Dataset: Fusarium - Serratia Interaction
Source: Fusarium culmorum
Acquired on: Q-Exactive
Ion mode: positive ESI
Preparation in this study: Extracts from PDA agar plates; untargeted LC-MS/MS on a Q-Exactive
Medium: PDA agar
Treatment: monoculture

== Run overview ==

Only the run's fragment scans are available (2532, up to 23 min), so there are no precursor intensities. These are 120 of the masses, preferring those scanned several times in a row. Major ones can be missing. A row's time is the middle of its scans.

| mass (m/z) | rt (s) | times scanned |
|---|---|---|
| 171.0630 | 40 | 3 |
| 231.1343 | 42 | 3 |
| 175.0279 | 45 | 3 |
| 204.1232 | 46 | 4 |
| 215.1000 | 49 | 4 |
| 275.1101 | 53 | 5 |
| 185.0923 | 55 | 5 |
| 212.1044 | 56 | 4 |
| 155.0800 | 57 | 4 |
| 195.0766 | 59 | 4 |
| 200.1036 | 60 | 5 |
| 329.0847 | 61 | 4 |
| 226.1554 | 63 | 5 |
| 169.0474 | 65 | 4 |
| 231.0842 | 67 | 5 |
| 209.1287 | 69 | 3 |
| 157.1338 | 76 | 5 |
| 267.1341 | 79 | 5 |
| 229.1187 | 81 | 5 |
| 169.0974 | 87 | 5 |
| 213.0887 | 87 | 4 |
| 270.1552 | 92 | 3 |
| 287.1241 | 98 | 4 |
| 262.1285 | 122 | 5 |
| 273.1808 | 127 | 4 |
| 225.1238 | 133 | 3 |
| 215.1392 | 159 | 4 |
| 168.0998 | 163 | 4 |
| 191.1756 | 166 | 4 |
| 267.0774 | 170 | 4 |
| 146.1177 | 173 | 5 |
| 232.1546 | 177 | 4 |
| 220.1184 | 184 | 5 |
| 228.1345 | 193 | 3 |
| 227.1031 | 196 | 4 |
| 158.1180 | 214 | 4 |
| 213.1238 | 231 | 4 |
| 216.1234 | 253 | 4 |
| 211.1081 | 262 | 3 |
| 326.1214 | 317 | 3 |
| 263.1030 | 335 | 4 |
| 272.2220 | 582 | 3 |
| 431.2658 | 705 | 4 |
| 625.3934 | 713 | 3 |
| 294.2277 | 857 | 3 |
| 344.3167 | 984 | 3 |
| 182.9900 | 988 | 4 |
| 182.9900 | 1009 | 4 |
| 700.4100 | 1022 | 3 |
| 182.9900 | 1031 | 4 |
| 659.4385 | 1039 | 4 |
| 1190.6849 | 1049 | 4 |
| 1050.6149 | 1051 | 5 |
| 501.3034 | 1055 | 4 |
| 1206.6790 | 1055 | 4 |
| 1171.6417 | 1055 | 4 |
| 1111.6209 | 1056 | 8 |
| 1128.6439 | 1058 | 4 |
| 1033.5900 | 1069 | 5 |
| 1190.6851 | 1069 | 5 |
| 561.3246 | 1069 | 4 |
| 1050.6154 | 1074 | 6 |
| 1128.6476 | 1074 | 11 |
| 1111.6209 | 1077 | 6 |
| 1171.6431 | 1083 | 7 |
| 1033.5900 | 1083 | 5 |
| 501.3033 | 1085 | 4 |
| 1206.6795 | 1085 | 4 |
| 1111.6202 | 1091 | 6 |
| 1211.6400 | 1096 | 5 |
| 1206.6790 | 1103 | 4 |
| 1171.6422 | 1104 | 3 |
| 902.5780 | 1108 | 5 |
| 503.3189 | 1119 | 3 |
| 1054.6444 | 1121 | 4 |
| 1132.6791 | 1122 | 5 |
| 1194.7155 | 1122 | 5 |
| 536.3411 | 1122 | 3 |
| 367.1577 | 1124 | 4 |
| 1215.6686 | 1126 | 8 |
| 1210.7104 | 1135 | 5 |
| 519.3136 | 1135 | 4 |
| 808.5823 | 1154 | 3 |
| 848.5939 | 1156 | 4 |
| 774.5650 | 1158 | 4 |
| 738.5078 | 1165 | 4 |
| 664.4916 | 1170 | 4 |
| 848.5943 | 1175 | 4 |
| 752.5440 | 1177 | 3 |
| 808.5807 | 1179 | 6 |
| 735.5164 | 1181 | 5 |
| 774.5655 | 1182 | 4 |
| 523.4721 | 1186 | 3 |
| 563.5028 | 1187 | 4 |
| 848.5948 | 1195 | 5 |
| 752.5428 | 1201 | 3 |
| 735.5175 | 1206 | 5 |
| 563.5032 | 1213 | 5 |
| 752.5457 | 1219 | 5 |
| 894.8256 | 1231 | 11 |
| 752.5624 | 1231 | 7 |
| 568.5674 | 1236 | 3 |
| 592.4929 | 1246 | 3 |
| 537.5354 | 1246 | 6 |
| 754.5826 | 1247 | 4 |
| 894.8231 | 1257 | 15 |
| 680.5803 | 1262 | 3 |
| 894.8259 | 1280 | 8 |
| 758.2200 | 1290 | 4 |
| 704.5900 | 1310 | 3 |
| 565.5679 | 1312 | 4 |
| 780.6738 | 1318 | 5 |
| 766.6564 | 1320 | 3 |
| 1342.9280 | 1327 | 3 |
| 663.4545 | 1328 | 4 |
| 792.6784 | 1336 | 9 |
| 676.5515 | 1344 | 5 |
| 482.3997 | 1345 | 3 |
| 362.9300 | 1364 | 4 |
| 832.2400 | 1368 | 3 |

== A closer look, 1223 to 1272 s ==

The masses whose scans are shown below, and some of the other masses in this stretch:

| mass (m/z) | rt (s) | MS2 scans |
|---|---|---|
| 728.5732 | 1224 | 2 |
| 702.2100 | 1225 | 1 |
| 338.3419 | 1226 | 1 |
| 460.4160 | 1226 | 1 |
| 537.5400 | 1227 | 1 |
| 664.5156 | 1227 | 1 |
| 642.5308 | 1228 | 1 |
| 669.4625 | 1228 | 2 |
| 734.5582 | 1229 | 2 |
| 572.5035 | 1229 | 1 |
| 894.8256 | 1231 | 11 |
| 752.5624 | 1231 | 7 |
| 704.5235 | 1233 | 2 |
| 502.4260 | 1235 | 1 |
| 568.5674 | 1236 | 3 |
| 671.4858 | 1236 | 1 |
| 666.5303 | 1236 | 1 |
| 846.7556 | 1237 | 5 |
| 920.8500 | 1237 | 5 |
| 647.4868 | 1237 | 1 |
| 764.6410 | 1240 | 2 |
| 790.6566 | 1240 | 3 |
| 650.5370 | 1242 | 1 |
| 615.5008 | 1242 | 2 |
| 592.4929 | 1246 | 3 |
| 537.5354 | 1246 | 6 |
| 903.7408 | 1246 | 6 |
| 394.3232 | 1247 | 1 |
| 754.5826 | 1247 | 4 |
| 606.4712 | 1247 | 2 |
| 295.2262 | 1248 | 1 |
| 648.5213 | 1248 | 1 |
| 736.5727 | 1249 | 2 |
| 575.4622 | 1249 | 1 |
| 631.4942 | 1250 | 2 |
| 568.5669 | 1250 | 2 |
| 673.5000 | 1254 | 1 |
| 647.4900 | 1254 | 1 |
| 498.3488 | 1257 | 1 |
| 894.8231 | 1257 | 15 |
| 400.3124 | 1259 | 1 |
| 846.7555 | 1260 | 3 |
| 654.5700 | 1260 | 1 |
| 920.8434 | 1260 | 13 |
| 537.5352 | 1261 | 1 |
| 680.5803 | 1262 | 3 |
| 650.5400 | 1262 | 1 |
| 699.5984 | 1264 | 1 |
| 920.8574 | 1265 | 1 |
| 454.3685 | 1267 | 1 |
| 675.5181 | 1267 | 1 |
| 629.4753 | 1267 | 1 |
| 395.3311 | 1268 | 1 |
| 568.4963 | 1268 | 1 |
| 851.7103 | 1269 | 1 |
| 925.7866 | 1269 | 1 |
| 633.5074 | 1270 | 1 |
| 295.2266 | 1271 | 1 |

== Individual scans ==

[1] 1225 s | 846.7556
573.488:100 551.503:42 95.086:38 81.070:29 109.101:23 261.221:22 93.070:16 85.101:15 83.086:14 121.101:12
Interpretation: triacylglycerol; TG 50:3; C53H96O6; [M+NH4]+.
Peak formulas, by exact mass:
81.070 C6H9+
83.086 C6H11+
85.101 C6H13+
93.070 C7H9+
95.086 C7H11+
109.101 C8H13+
121.101 C9H13+
261.221 C18H29O+
551.503 C35H67O4+
573.488 C37H65O4+

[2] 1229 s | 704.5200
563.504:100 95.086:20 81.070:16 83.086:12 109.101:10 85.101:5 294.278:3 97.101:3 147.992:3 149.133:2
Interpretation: phosphatidylethanolamine; PE 33:1; C38H74NO8P; [M+H]+.
Peak formulas, by exact mass:
81.070 C6H9+
83.086 C6H11+
85.101 C6H13+
95.086 C7H11+
109.101 C8H13+
563.504 C36H67O4+

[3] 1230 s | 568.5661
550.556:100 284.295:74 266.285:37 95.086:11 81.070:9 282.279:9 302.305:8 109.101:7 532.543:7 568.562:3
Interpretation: [M+H]+ of Cer 36:0;O2, C36H73NO3; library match, given at the level the spectrum supports. Class: ceramide.
Peak formulas, by exact mass:
95.086 C7H11+
109.101 C8H13+
266.285 C18H36N+
284.295 C18H38NO+
302.305 C18H40NO2+
550.556 C36H72NO2+ (loss of H2O)
568.562 C36H74NO3+ (precursor)

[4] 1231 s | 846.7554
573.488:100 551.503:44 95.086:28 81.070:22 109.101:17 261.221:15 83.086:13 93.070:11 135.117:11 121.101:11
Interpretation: triacylglycerol; TG 50:3; C53H96O6; [M+NH4]+. Only the total of carbons and double bonds is known.
Peak formulas, by exact mass:
81.070 C6H9+
83.086 C6H11+
93.070 C7H9+
95.086 C7H11+
109.101 C8H13+
121.101 C9H13+
135.117 C10H15+
261.221 C18H29O+
551.503 C35H67O4+
573.488 C37H65O4+

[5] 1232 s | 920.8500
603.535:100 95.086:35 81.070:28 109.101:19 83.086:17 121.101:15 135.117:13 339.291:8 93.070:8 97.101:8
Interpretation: Fragments with one fitting formula: 135.117 C10H15+, 121.101 C9H13+, 109.101 C8H13+, 97.101 C7H13+, 95.086 C7H11+, 93.070 C7H9+, 83.086 C6H11+, 81.070 C6H9+.

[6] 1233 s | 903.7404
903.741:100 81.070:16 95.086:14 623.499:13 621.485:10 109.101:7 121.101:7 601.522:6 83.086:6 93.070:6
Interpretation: Likely formula C57H100O6 ([M+Na]+, ion C57H100NaO6+). Estimated probability 0.97. Likely class: Glycerolipids.
Peak formulas, by exact mass:
81.070 C6H9+
83.086 C6H11+
93.070 C7H9+
95.086 C7H11+
109.101 C8H13+
121.101 C9H13+
601.522 C39H69O4+
621.485 C39H66NaO4+
903.741 C57H100NaO6+ (precursor)

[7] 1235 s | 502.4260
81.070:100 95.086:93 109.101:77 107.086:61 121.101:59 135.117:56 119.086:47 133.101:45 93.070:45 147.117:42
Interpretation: The ion is C32H56NO3+. Estimated probability 1.00.
Peak formulas, by exact mass:
81.070 C6H9+
93.070 C7H9+
95.086 C7H11+
107.086 C8H11+
109.101 C8H13+
119.086 C9H11+
121.101 C9H13+
133.101 C10H13+
135.117 C10H15+
147.117 C11H15+

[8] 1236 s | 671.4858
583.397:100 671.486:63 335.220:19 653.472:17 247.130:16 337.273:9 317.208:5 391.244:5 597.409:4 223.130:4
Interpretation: Best ion formula, uncertain: C39H68NaO7+.
Peak formulas, by exact mass:
247.130 C13H20NaO3+
317.208 C18H30NaO3+
335.220 C18H32NaO4+
391.244 C21H36NaO5+
583.397 C34H56NaO6+ (loss of C5H12O)
671.486 C39H68NaO7+ (precursor)

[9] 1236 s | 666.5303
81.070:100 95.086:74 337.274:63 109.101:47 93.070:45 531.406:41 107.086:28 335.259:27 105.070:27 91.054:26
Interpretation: Formula C39H68O7 ([M+NH4]+), rings plus double bonds: 6. No structure assigned.
Peak formulas, by exact mass:
81.070 C6H9+
91.054 C7H7+
93.070 C7H9+
95.086 C7H11+
105.070 C8H9+
107.086 C8H11+
109.101 C8H13+
335.259 C21H35O3+
337.274 C21H37O3+

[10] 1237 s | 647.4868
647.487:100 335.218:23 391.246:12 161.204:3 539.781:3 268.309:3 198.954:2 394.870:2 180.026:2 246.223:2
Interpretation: Best ion formula, uncertain: C39H67O7+. This ion alone may not settle the call.

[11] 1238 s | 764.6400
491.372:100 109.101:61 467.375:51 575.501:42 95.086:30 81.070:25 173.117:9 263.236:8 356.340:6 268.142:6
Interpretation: Best ion formula, uncertain: C46H86NO7+.
Peak formulas, by exact mass:
81.070 C6H9+
95.086 C7H11+
109.101 C8H13+
173.117 C9H17O3+
467.375 C28H51O5+
491.372 C30H51O5+

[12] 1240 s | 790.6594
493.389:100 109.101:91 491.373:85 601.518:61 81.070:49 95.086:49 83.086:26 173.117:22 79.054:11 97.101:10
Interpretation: Likely formula C48H84O7 ([M+NH4]+, ion C48H88NO7+). Estimated probability 0.92. Likely class: Glycerolipids.
Peak formulas, by exact mass:
79.054 C6H7+
81.070 C6H9+
83.086 C6H11+
95.086 C7H11+
97.101 C7H13+
109.101 C8H13+
173.117 C9H17O3+
491.373 C30H51O5+
493.389 C30H53O5+
601.518 C39H69O4+

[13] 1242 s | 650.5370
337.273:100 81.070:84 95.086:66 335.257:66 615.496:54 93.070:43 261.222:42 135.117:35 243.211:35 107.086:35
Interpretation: Best ion formula, uncertain: C39H72NO6+.
Peak formulas, by exact mass:
81.070 C6H9+
93.070 C7H9+
95.086 C7H11+
107.086 C8H11+
135.117 C10H15+
243.211 C18H27+
261.222 C18H29O+
335.257 C21H35O3+
337.273 C21H37O3+

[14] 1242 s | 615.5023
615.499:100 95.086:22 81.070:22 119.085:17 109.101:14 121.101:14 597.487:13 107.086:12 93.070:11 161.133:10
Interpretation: Likely formula C39H66O5 ([M+H]+, ion C39H67O5+). Estimated probability 0.92. Likely class: Glycerolipids.
Peak formulas, by exact mass:
81.070 C6H9+
93.070 C7H9+
95.086 C7H11+
107.086 C8H11+
109.101 C8H13+
119.085 C9H11+
121.101 C9H13+
161.133 C12H17+
597.487 C39H65O4+ (loss of H2O)
615.499 C39H67O5+ (precursor)

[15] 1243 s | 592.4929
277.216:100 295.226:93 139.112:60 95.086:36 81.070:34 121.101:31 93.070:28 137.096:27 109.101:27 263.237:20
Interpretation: Likely formula C36H62O5 ([M+NH4]+, ion C36H66NO5+). Estimated probability 0.82.
Peak formulas, by exact mass:
81.070 C6H9+
93.070 C7H9+
95.086 C7H11+
109.101 C8H13+
121.101 C9H13+
137.096 C9H13O+
139.112 C9H15O+
263.237 C18H31O+
277.216 C18H29O2+
295.226 C18H31O3+

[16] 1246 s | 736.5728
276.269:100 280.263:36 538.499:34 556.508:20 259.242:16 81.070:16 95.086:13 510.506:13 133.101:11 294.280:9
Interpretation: Likely formula C43H77NO8 ([M+H]+, ion C43H78NO8+). Estimated probability 0.93.
Peak formulas, by exact mass:
81.070 C6H9+
95.086 C7H11+
133.101 C10H13+
259.242 C19H31+
276.269 C19H34N+
280.263 C18H34NO+
294.280 C19H36NO+
538.499 C37H64NO+
556.508 C37H66NO2+

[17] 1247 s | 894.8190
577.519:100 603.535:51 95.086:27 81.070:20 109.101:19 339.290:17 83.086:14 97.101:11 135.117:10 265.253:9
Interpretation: Fragments with one fitting formula: 135.117 C10H15+, 109.101 C8H13+, 97.101 C7H13+, 95.086 C7H11+, 83.086 C6H11+, 81.070 C6H9+.

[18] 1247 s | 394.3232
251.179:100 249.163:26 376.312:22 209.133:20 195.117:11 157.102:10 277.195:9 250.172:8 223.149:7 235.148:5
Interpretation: Neutral losses: H2O to 376.312. Fragments with one fitting formula: 157.102 C12H13+.

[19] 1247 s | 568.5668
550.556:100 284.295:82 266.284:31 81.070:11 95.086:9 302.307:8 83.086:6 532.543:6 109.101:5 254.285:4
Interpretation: C36H73NO3, seen as [M+H]+: Cer 36:0;O2. Belongs to ceramide.
Peak formulas, by exact mass:
95.086 C7H11+
109.101 C8H13+
254.285 C17H36N+
266.284 C18H36N+
284.295 C18H38NO+
302.307 C18H40NO2+
550.556 C36H72NO2+ (loss of H2O)

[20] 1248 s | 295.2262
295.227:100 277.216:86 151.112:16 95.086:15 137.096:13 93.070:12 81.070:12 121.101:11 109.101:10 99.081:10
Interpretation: The ion is C18H31O3+. Estimated probability 1.00.
Peak formulas, by exact mass:
81.070 C6H9+
93.070 C7H9+
95.086 C7H11+
99.081 C6H11O+
109.101 C8H13+
121.101 C9H13+
137.096 C9H13O+
151.112 C10H15O+
277.216 C18H29O2+ (loss of H2O)
295.227 C18H31O3+ (precursor)

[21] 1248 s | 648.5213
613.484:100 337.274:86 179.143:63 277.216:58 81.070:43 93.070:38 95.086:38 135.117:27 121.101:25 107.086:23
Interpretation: Best ion formula, uncertain: C39H70NO6+.
Peak formulas, by exact mass:
81.070 C6H9+
93.070 C7H9+
95.086 C7H11+
107.086 C8H11+
121.101 C9H13+
135.117 C10H15+
179.143 C12H19O+
277.216 C18H29O2+
337.274 C21H37O3+
613.484 C39H65O5+ (loss of H2O + NH3)

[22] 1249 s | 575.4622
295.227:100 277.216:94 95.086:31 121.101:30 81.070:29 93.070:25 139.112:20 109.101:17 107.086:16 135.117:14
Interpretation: Tentative formulas, best first: C33H68O3PS+ 0.51; C31H63N2O7+ 0.49. If right, neutral C33H67O3PS, [M+H]+. If C33H68O3PS+: peaks explained: 135.117 C10H15+, 121.101 C9H13+, 109.101 C8H13+, 107.086 C8H11+, 95.086 C7H11+, 93.070 C7H9+, 81.070 C6H9+.

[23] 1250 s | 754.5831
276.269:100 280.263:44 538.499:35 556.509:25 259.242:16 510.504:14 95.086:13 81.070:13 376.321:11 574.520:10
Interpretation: Likely formula C43H79NO9 ([M+H]+, ion C43H80NO9+). Estimated probability 0.92.
Peak formulas, by exact mass:
81.070 C6H9+
95.086 C7H11+
259.242 C19H31+
276.269 C19H34N+
280.263 C18H34NO+
376.321 C24H42NO2+
510.504 C36H64N+
556.509 C37H66NO2+
574.520 C37H68NO3+

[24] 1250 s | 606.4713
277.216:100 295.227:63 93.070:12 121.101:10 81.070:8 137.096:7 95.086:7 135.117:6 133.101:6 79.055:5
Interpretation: A weak lead: FA 18:3;O, C18H30O3, [2M+NH4]+. This ion alone may not settle the call. Estimated probability 0.60.
Peak formulas, by exact mass:
79.055 C6H7+
81.070 C6H9+
93.070 C7H9+
95.086 C7H11+
121.101 C9H13+
133.101 C10H13+
135.117 C10H15+
137.096 C9H13O+
277.216 C18H29O2+
295.227 C18H31O3+

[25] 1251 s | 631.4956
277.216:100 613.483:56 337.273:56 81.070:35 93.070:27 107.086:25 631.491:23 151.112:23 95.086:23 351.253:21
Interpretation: Best ion formula, uncertain: C39H67O6+.
Peak formulas, by exact mass:
81.070 C6H9+
93.070 C7H9+
95.086 C7H11+
107.086 C8H11+
151.112 C10H15O+
277.216 C18H29O2+
337.273 C21H37O3+
351.253 C21H35O4+
613.483 C39H65O5+ (loss of H2O)
631.491 C39H67O6+ (precursor)

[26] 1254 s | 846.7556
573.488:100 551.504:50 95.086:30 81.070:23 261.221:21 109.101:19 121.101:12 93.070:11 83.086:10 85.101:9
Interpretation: [M+NH4]+ of TG 50:3, C53H96O6 (rule-based lipid annotation).
Peak formulas, by exact mass:
81.070 C6H9+
83.086 C6H11+
85.101 C6H13+
93.070 C7H9+
95.086 C7H11+
109.101 C8H13+
121.101 C9H13+
261.221 C18H29O+
551.504 C35H67O4+
573.488 C37H65O4+

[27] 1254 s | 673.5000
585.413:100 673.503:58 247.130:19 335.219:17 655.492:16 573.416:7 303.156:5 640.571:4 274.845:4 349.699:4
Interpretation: Best ion formula, uncertain: C39H70NaO7+.
Peak formulas, by exact mass:
247.130 C13H20NaO3+
303.156 C16H24NaO4+
335.219 C18H32NaO4+
585.413 C34H58NaO6+ (loss of C5H12O)
655.492 C39H68NaO6+ (loss of H2O)
673.503 C39H70NaO7+ (precursor)

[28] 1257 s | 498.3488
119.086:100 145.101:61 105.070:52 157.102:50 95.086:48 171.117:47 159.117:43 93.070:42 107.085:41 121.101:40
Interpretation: Tentative formulas, best first: C33H44N3O+ 0.08. Fragments with one fitting formula: 171.117 C13H15+, 159.117 C12H15+, 157.102 C12H13+, 145.101 C11H13+, 121.101 C9H13+, 119.086 C9H11+, 107.085 C8H11+, 105.070 C8H9+, 95.086 C7H11+, 93.070 C7H9+.

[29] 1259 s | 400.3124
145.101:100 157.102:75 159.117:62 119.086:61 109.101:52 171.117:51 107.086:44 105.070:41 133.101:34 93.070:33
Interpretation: Fragments with one fitting formula: 171.117 C13H15+, 159.117 C12H15+, 157.102 C12H13+, 145.101 C11H13+, 133.101 C10H13+, 119.086 C9H11+, 109.101 C8H13+, 107.086 C8H11+, 105.070 C8H9+, 93.070 C7H9+.

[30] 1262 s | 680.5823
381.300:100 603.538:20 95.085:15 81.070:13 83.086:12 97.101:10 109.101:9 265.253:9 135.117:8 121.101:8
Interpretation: Likely formula C41H74O6 ([M+NH4]+, ion C41H78NO6+). Estimated probability 1.00. Likely class: Glycerolipids.
Peak formulas, by exact mass:
81.070 C6H9+
83.086 C6H11+
95.085 C7H11+
97.101 C7H13+
109.101 C8H13+
121.101 C9H13+
135.117 C10H15+
265.253 C18H33O+
381.300 C23H41O4+

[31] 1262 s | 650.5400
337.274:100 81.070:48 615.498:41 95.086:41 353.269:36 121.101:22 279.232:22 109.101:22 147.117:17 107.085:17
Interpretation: Fragments with one fitting formula: 147.117 C11H15+, 121.101 C9H13+, 109.101 C8H13+, 107.085 C8H11+, 95.086 C7H11+, 81.070 C6H9+.

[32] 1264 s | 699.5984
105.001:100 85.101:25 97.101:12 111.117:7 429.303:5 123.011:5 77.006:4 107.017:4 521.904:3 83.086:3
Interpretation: Best ion formula, uncertain: C42H83O5S+. Estimated probability 0.58.
Peak formulas, by exact mass:
77.006 C2H5OS+
85.101 C6H13+
97.101 C7H13+
105.001 C3H5O2S+
111.117 C8H15+
123.011 C3H7O3S+
429.303 C24H45O4S+
Chance of each structure for C42H82O5S [M+H]+:
octadecyl 3-(3-octadecoxy-3-oxopropyl)sulfinylpropanoate, CCCCCCCCCCCCCCCCCCOC(=O)CCS(=O)CCC(=O)OCCCCCCCCCCCCCCCCCC 0.23
CC(C)CCCCCCCCCCCCCCCOC(=O)CC[S+]([O-])CCC(=O)OCCCCCCCCCCCCCCCC(C)C (in silico) 0.03
something else 0.74

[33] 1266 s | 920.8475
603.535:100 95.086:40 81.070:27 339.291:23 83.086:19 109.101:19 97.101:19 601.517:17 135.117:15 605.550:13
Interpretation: Fragments with one fitting formula: 135.117 C10H15+, 109.101 C8H13+, 97.101 C7H13+, 95.086 C7H11+, 83.086 C6H11+, 81.070 C6H9+.

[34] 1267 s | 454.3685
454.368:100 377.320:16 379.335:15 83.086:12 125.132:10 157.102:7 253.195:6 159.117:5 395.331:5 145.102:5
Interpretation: Likely formula C30H47NO2 ([M+H]+, ion C30H48NO2+). Estimated probability 0.72.
Peak formulas, by exact mass:
83.086 C6H11+
125.132 C9H17+
145.102 C11H13+
157.102 C12H13+
159.117 C12H15+
253.195 C19H25+
377.320 C28H41+ (loss of C2H7NO2)
395.331 C28H43O+ (loss of C2H5NO)
454.368 C30H48NO2+ (precursor)
Chance of each structure for C30H47NO2 [M+H]+:
CC(C)C(C)C=CC(C)C1CCC2C3=CC=C4CC(OC(=O)CN)CCC4(C)C3CCC21C 0.35
something else 0.65

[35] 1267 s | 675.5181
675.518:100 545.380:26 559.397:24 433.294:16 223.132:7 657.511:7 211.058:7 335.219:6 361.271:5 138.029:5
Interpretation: Best ion formula, uncertain: C39H72NaO7+.
Peak formulas, by exact mass:
211.058 C8H12NaO5+
335.219 C18H32NaO4+
361.271 C21H38NaO3+
433.294 C24H42NaO5+
545.380 C31H54NaO6+
559.397 C32H56NaO6+
675.518 C39H72NaO7+ (precursor)

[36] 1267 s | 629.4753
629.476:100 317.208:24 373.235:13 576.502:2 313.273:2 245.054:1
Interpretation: Best ion formula, uncertain: C37H66NaO6+.
Peak formulas, by exact mass:
313.273 C19H37O3+
317.208 C18H30NaO3+
373.235 C21H34NaO4+
629.476 C37H66NaO6+ (precursor)

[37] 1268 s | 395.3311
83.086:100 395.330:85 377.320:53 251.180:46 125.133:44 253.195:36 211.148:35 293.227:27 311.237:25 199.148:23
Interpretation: The ion is C28H43O+. Estimated probability 1.00. Likely class: Steroids and steroid derivatives.
Peak formulas, by exact mass:
83.086 C6H11+
125.133 C9H17+
199.148 C15H19+
211.148 C16H19+
251.180 C19H23+
253.195 C19H25+
293.227 C22H29+
311.237 C22H31O+ (loss of C6H12)
377.320 C28H41+ (loss of H2O)
395.330 C28H43O+ (precursor)

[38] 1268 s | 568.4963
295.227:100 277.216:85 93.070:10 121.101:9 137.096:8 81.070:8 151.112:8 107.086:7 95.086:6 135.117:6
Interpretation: Likely formula C34H62O5 ([M+NH4]+, ion C34H66NO5+). Estimated probability 0.81.
Peak formulas, by exact mass:
81.070 C6H9+
93.070 C7H9+
95.086 C7H11+
107.086 C8H11+
121.101 C9H13+
135.117 C10H15+
137.096 C9H13O+
151.112 C10H15O+
277.216 C18H29O2+
295.227 C18H31O3+

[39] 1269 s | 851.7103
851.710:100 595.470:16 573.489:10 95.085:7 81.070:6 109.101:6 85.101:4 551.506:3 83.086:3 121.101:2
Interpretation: Likely formula C53H96O6 ([M+Na]+, ion C53H96NaO6+). Estimated probability 0.82. Likely class: Glycerolipids.
Peak formulas, by exact mass:
81.070 C6H9+
83.086 C6H11+
85.101 C6H13+
95.085 C7H11+
109.101 C8H13+
121.101 C9H13+
551.506 C35H67O4+
573.489 C37H65O4+
595.470 C37H64NaO4+
851.710 C53H96NaO6+ (precursor)

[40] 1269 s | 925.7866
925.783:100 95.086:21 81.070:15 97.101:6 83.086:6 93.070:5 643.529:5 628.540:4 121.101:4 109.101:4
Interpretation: Fragments with one fitting formula: 121.101 C9H13+, 109.101 C8H13+, 97.101 C7H13+, 95.086 C7H11+, 93.070 C7H9+, 83.086 C6H11+, 81.070 C6H9+.

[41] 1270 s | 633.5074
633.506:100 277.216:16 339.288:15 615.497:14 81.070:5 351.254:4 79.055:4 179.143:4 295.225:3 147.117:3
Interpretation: Best ion formula, uncertain: C39H69O6+.
Peak formulas, by exact mass:
79.055 C6H7+
81.070 C6H9+
147.117 C11H15+
179.143 C12H19O+
277.216 C18H29O2+
351.254 C21H35O4+
615.497 C39H67O5+ (loss of H2O)
633.506 C39H69O6+ (precursor)

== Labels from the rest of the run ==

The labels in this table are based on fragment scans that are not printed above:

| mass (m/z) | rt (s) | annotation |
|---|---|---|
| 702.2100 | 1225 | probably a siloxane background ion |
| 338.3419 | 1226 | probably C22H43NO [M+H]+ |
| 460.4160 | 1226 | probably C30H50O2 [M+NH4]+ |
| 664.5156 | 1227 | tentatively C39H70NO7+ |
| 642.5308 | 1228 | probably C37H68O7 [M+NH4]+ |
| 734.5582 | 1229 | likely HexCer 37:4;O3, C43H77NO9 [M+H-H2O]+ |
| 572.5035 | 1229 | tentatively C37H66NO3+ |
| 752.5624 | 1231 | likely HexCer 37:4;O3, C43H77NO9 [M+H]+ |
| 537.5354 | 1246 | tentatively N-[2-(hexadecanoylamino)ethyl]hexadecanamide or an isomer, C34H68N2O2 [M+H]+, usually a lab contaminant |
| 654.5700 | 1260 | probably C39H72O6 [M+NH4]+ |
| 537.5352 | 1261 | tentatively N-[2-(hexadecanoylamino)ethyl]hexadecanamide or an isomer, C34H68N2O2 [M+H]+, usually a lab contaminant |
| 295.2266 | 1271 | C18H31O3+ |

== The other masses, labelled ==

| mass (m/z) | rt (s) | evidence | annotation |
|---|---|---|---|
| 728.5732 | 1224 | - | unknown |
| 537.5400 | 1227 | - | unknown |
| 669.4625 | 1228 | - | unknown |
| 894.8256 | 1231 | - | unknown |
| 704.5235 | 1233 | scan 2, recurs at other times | PE 33:1, C38H74NO8P [M+H]+ (perhaps background, or a peak's tail) |
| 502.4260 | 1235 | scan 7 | C32H56NO3+ |
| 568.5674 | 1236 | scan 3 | putatively Cer 36:0;O2, C36H73NO3 [M+H]+ |
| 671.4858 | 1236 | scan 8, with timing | probably [M+Na]+ of the molecule that gives 666.5303 (C39H68O7) |
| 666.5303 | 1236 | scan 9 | probably C39H68O7 [M+NH4]+ |
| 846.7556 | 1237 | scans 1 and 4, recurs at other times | TG 50:3, C53H96O6 [M+NH4]+ (perhaps background, or a peak's tail) |
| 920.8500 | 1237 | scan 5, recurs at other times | unknown (perhaps background, or a peak's tail) |
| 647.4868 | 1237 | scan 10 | tentatively C39H67O7+ |
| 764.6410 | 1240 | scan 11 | tentatively C46H86NO7+ |
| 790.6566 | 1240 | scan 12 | probably C48H84O7 [M+NH4]+ |
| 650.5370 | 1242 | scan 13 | tentatively C39H72NO6+ |
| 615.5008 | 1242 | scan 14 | probably C39H66O5 [M+H]+ |
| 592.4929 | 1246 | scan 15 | probably C36H62O5 [M+NH4]+ |
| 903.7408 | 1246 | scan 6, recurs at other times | probably C57H100O6 [M+Na]+ (perhaps background, or a peak's tail) |
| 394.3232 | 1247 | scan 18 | unknown |
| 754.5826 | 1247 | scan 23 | probably C43H79NO9 [M+H]+ |
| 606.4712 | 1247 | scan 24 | tentatively FA 18:3;O, C18H30O3 [2M+NH4]+ |
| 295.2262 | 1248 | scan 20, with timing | probably [M+H]+ of the molecule that gives 606.4712 (tentatively FA 18:3;O) |
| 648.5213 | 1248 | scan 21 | tentatively C39H70NO6+ |
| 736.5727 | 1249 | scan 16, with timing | probably [M+H-H2O]+ of the molecule that gives 754.5826 (C43H79NO9) |
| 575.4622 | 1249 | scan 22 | unknown |
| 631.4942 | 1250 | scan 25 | tentatively C39H67O6+ |
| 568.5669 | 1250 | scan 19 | putatively Cer 36:0;O2, C36H73NO3 [M+H]+ |
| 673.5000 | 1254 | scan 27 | tentatively C39H70NaO7+ |
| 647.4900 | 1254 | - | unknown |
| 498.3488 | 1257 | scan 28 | unknown |
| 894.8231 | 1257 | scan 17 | unknown |
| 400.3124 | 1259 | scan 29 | unknown |
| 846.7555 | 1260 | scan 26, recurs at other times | TG 50:3, C53H96O6 [M+NH4]+ (perhaps background, or a peak's tail) |
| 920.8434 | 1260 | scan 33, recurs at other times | unknown (perhaps background, or a peak's tail) |
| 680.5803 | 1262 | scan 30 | probably C41H74O6 [M+NH4]+ |
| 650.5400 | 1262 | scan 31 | unknown |
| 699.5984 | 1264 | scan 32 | tentatively C42H83O5S+ |
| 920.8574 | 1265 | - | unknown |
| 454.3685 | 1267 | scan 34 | probably C30H47NO2 [M+H]+ |
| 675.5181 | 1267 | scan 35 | tentatively C39H72NaO7+ |
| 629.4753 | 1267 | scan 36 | tentatively C37H66NaO6+ |
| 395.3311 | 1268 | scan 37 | C28H43O+ |
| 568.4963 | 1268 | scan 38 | probably C34H62O5 [M+NH4]+ |
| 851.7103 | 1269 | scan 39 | probably C53H96O6 [M+Na]+ |
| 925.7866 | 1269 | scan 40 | unknown |
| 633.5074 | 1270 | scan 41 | tentatively C39H69O6+ |

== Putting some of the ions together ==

- At 1236 s, 2 masses probably come from one molecule, C39H68O7: 666.5303 [M+NH4]+ and 671.4858 [M+Na]+.
- At 1247 s, 2 masses probably come from one molecule, C43H79NO9: 754.5826 [M+H]+ and 736.5727 [M+H-H2O]+.
- At 1247 s, 2 masses probably come from one molecule, tentatively FA 18:3;O (C18H30O3): 606.4712 [2M+NH4]+ and 295.2262 [M+H]+.